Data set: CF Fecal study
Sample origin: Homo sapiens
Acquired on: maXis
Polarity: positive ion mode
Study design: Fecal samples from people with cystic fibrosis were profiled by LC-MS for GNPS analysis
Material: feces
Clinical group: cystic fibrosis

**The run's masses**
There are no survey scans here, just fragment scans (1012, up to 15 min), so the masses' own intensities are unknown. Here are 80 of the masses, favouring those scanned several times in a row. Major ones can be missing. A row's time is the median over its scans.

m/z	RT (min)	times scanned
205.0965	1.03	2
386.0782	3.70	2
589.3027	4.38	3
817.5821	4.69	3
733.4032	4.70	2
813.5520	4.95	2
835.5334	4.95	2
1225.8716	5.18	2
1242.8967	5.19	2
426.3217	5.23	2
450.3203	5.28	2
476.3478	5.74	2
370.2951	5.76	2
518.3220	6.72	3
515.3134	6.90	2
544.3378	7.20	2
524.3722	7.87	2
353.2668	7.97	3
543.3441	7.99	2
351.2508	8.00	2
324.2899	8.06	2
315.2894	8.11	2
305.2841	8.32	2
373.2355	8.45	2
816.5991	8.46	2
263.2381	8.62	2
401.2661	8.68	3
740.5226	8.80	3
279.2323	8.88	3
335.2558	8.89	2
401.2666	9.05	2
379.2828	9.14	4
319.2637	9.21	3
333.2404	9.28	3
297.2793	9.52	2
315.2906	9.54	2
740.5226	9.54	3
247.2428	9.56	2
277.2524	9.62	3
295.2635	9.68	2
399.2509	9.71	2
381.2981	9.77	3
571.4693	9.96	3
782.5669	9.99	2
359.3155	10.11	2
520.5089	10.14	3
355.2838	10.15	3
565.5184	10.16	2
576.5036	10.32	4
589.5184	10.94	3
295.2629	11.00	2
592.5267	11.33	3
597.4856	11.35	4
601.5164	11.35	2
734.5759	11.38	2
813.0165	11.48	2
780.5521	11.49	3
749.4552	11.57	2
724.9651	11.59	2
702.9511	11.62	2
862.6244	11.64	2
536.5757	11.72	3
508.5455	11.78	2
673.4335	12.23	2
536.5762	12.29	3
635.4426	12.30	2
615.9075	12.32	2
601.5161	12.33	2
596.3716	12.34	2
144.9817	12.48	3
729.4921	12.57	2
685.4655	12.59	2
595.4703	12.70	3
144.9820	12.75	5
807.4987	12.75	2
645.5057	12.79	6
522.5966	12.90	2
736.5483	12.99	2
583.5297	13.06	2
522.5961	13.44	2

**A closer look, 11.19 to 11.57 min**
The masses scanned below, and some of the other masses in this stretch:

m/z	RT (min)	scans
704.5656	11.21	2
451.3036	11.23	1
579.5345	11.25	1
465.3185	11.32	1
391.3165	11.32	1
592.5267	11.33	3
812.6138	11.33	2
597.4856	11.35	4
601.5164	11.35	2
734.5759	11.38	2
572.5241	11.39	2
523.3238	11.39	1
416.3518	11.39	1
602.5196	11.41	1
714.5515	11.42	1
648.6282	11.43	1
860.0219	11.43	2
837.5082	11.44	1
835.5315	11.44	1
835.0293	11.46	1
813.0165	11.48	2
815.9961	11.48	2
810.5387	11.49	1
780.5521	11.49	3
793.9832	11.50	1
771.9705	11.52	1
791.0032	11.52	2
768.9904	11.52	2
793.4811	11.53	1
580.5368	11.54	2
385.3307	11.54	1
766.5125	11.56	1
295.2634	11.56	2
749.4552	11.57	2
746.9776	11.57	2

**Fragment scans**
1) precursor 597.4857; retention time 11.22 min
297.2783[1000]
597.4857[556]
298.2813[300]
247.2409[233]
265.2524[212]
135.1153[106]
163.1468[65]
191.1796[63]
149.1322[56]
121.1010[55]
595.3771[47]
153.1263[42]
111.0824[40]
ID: Small ions: 163.1468 C12H19+, 149.1322 C11H17+, 121.1010 C9H13+. No confident formula. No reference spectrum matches.

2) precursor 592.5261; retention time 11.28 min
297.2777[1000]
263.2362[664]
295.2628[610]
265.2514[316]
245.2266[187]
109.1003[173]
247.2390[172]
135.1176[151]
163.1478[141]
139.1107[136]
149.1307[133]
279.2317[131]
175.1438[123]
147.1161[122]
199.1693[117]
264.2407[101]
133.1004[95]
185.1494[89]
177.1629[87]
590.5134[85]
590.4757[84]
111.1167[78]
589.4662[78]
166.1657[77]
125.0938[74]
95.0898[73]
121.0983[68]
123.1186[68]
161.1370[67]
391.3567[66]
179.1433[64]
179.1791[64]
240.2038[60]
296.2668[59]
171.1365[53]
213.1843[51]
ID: Ion formula probably C35H71NNaO4+. Another ion of the same compound would help confirm this.
Peak assignments: 297.2777: C19H37O2+; 295.2628: C19H35O2+; 279.2317: C18H31O2+; 265.2514: C18H33O+; 263.2362: C18H31O+; 245.2266: C18H29+; 213.1843: C13H25O2+; 199.1693: C12H23O2+; 179.1791: C13H23+; 179.1433: C12H19O+; 177.1629: C13H21+; 171.1365: C10H19O2+; 163.1478: C12H19+; 147.1161: C11H15+; 139.1107: C9H15O+; 133.1004: C10H13+; 125.0938: C6H14NaO+; 111.1167: C8H15+; 109.1003: C8H13+

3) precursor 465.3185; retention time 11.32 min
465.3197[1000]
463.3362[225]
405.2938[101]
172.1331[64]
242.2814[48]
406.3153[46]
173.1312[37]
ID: Composition C25H46NaO6+; not identified further. Another ion of the same compound would help confirm this.

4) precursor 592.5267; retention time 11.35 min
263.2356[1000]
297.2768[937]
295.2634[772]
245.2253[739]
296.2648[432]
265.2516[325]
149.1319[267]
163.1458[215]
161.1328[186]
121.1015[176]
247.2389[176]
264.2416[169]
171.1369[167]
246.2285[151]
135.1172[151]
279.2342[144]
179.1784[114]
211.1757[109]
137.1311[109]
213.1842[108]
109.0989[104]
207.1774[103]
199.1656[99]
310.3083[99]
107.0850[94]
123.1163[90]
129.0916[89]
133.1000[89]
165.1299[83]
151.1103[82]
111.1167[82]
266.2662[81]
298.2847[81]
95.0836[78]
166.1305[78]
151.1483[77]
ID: Ion formula probably C35H71NNaO4+. Another ion of the same compound would help confirm this.
Peak assignments: 310.3083: C20H40NO+; 297.2768: C19H37O2+; 295.2634: C19H35O2+; 265.2516: C18H33O+; 263.2356: C18H31O+; 245.2253: C18H29+; 213.1842: C13H25O2+; 179.1784: C13H23+; 171.1369: C10H19O2+; 161.1328: C12H17+; 151.1483: C11H19+; 149.1319: C11H17+; 135.1172: C10H15+; 133.1000: C10H13+; 129.0916: C7H13O2+; 123.1163: C9H15+; 121.1015: C9H13+; 111.1167: C8H15+; 107.0850: C8H11+

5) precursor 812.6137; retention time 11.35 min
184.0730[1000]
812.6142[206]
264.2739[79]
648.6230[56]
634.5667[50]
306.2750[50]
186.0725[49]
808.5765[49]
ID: Fragments are those of a phosphatidylcholine. Mass fits PC 38:3, C46H86NO8P, as [M+H]+.
Peak assignments: 812.6142: C46H87NO8P+ (precursor); 184.0730: C5H15NO4P+

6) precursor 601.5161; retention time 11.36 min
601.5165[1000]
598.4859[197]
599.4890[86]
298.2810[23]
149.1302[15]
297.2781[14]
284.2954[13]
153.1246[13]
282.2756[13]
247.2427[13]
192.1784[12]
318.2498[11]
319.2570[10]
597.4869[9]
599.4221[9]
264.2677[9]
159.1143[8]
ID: Ion formula probably C37H70NaO4+. Another ion of the same compound would help confirm this.

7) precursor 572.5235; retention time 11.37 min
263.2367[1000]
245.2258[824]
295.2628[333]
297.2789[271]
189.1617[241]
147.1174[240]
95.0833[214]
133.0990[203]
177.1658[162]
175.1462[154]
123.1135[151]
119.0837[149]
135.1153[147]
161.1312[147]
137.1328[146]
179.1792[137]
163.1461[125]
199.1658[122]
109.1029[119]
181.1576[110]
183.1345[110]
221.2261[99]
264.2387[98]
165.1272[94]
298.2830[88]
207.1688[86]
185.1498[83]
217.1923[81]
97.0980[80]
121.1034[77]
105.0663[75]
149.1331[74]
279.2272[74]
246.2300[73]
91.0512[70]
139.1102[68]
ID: Candidate ion formulas, none certain: C34H70NO5+ 0.53. The first would be C34H66O5 as [M+NH4]+. Under C34H70NO5+: assigned product ions: 297.2789 C19H37O2+, 295.2628 C19H35O2+, 263.2367 C18H31O+, 245.2258 C18H29+, 221.2261 C16H29+, 181.1576 C12H21O+, 179.1792 C13H23+, 165.1272 C11H17O+, 161.1312 C12H17+, 147.1174 C11H15+, 137.1328 C10H17+. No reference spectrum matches.

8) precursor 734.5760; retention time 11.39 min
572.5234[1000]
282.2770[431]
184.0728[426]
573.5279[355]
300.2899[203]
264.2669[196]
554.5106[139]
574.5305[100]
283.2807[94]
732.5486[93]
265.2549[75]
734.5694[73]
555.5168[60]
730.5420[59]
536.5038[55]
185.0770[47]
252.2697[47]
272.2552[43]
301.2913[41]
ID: Neutral losses: C6H10O5 to 572.5234, C6H12O6 to 554.5106. No confident formula. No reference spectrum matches.

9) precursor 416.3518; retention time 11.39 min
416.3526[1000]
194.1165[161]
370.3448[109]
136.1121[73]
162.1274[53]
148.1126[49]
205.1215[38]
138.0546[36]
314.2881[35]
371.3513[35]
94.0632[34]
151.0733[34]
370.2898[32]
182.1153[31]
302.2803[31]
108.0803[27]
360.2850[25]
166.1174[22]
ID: Likely formula C27H45NO2 ([M+H]+, ion C27H46NO2+).
Peak assignments: 416.3526: C27H46NO2+ (precursor); 370.3448: C26H44N+ (CH2O2 lost); 205.1215: C13H17O2+; 194.1165: C11H16NO2+; 162.1274: C11H16N+; 148.1126: C10H14N+; 138.0546: C7H8NO2+; 136.1121: C9H14N+; 108.0803: C7H10N+

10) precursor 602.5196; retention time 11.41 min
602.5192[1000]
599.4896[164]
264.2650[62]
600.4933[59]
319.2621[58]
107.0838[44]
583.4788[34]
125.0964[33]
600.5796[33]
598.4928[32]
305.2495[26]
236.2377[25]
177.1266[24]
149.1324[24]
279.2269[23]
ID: Small ions: 149.1324 C11H17+, 125.0964 C8H13O+. No confident formula. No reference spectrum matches.

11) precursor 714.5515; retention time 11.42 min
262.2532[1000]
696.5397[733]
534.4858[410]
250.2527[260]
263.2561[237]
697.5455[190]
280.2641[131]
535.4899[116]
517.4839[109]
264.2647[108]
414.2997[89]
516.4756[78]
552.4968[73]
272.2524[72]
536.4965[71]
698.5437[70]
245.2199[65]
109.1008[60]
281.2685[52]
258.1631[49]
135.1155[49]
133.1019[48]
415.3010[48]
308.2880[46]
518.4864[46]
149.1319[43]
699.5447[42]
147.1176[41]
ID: A weak lead: HexCer 34:2;O3, C40H75NO9, [M+H]+.
Peak assignments: 696.5397: C40H74NO8+ (H2O lost); 552.4968: C34H66NO4+; 534.4858: C34H64NO3+; 516.4756: C34H62NO2+; 280.2641: C18H34NO+; 262.2532: C18H32N+; 250.2527: C17H32N+; 149.1319: C11H17+; 109.1008: C8H13+

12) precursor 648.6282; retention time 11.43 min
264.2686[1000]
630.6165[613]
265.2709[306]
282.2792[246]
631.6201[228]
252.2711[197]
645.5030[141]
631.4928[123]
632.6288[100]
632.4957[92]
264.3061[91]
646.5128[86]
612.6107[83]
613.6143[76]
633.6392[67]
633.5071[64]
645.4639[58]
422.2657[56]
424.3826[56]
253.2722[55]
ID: Cer 18:1;O2/24:1, C42H81NO3, [M+H]+; ceramide by its class-specific fragments. Double-bond positions are not determined.
Peak assignments: 630.6165: C42H80NO2+ (H2O lost); 282.2792: C18H36NO+; 264.2686: C18H34N+

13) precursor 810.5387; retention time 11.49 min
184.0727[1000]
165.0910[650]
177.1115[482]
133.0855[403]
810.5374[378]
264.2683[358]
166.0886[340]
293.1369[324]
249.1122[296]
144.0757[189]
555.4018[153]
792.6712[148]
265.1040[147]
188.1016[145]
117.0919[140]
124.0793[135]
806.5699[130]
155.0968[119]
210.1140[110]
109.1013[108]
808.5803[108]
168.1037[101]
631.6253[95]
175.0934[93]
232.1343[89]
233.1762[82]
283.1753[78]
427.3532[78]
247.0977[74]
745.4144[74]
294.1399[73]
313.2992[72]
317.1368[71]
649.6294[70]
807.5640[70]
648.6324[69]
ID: Small ions: 144.0757 C5H10N3O2+, 109.1013 C8H13+. No confident formula. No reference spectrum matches.

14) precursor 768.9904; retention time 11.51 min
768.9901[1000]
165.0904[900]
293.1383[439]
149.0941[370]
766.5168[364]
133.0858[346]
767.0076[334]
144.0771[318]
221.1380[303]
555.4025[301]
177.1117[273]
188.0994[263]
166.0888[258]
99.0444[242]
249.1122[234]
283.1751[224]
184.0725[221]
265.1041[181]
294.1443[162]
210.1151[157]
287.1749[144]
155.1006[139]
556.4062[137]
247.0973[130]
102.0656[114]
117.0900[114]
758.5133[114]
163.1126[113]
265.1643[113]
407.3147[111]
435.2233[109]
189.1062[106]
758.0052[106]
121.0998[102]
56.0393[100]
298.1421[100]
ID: Small ions: 133.0858 C6H13O3+, 102.0656 C3H8N3O+, 99.0444 C5H7O2+. Often a marker: 133.0858 (polyethylene glycol unit); isomers are possible. No confident formula. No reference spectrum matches.

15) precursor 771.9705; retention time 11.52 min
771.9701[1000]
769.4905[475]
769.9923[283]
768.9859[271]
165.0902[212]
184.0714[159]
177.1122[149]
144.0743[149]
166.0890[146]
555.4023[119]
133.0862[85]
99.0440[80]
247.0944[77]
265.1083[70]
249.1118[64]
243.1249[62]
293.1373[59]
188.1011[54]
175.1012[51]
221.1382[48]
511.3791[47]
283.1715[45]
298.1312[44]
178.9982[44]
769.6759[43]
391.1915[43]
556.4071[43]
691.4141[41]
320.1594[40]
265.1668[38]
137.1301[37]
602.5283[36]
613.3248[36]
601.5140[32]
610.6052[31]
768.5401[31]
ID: Small ions: 133.0862 C6H13O3+, 99.0440 C5H7O2+. Often a marker: 133.0862 (polyethylene glycol unit); isomers are possible. No confident formula. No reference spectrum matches.

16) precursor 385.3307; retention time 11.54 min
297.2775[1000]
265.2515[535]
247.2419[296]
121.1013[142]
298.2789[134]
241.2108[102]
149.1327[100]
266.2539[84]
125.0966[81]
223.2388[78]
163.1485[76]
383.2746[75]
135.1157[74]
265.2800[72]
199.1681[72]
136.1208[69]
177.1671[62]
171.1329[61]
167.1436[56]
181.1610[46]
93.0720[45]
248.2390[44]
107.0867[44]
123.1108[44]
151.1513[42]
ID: Likely formula C23H44O4 ([M+H]+, ion C23H45O4+). Likely class: Fatty Acyls.
Peak assignments: 297.2775: C19H37O2+ (C4H8O2 lost); 265.2515: C18H33O+; 199.1681: C12H23O2+; 167.1436: C11H19O+; 163.1485: C12H19+; 149.1327: C11H17+; 135.1157: C10H15+; 125.0966: C8H13O+; 121.1013: C9H13+
Structure candidates for C23H44O4 [M+H]+, most likely first: CCCCCCCCCC(CCCCCCCC(=O)OC)OC(=O)CCC (in silico), p=0.15; CCCCCCCCC(CCCCCCCCC(=O)OC)OC(=O)CCC (in silico), p=0.03; something else, p=0.82

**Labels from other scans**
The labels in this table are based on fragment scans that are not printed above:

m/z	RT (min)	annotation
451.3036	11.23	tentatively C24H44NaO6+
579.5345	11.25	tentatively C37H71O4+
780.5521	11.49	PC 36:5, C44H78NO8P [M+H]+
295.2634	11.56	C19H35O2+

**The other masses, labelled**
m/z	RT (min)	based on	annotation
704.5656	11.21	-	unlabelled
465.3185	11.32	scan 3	probably C25H46NaO6+
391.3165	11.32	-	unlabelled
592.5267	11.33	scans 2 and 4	tentatively C35H71NNaO4+
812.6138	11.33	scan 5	PC 38:3, C46H86NO8P [M+H]+
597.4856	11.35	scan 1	unlabelled
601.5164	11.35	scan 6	tentatively C37H70NaO4+
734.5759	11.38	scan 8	unlabelled
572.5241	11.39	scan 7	unlabelled
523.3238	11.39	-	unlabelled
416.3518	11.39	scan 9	probably C27H45NO2 [M+H]+
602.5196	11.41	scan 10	unlabelled
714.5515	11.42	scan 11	tentatively HexCer 34:2;O3, C40H75NO9 [M+H]+
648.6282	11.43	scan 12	Cer 18:1;O2/24:1, C42H81NO3 [M+H]+
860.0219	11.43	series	probably a PEG-type polymer or detergent, in a series with steps of C2H4O
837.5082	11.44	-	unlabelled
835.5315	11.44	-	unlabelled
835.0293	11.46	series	probably a PEG-type polymer or detergent, in a series with steps of C2H4O
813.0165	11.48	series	probably a PEG-type polymer or detergent, in a series with steps of C2H4O
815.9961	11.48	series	probably a PEG-type polymer or detergent, in a series with steps of C2H4O
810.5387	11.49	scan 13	unlabelled
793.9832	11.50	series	probably a PEG-type polymer or detergent, in a series with steps of C2H4O
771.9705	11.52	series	probably a PEG-type polymer or detergent, in a series with steps of C2H4O
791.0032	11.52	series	probably a PEG-type polymer or detergent, in a series with steps of C2H4O
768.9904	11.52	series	probably a PEG-type polymer or detergent, in a series with steps of C2H4O
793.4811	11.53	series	probably a PEG-type polymer or detergent, in a series with steps of C2H4O
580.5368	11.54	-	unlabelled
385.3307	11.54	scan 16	probably C23H44O4 [M+H]+
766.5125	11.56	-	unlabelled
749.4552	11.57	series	probably a PEG-type polymer or detergent, in a series with steps of C2H4O
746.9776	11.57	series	probably a PEG-type polymer or detergent, in a series with steps of C2H4O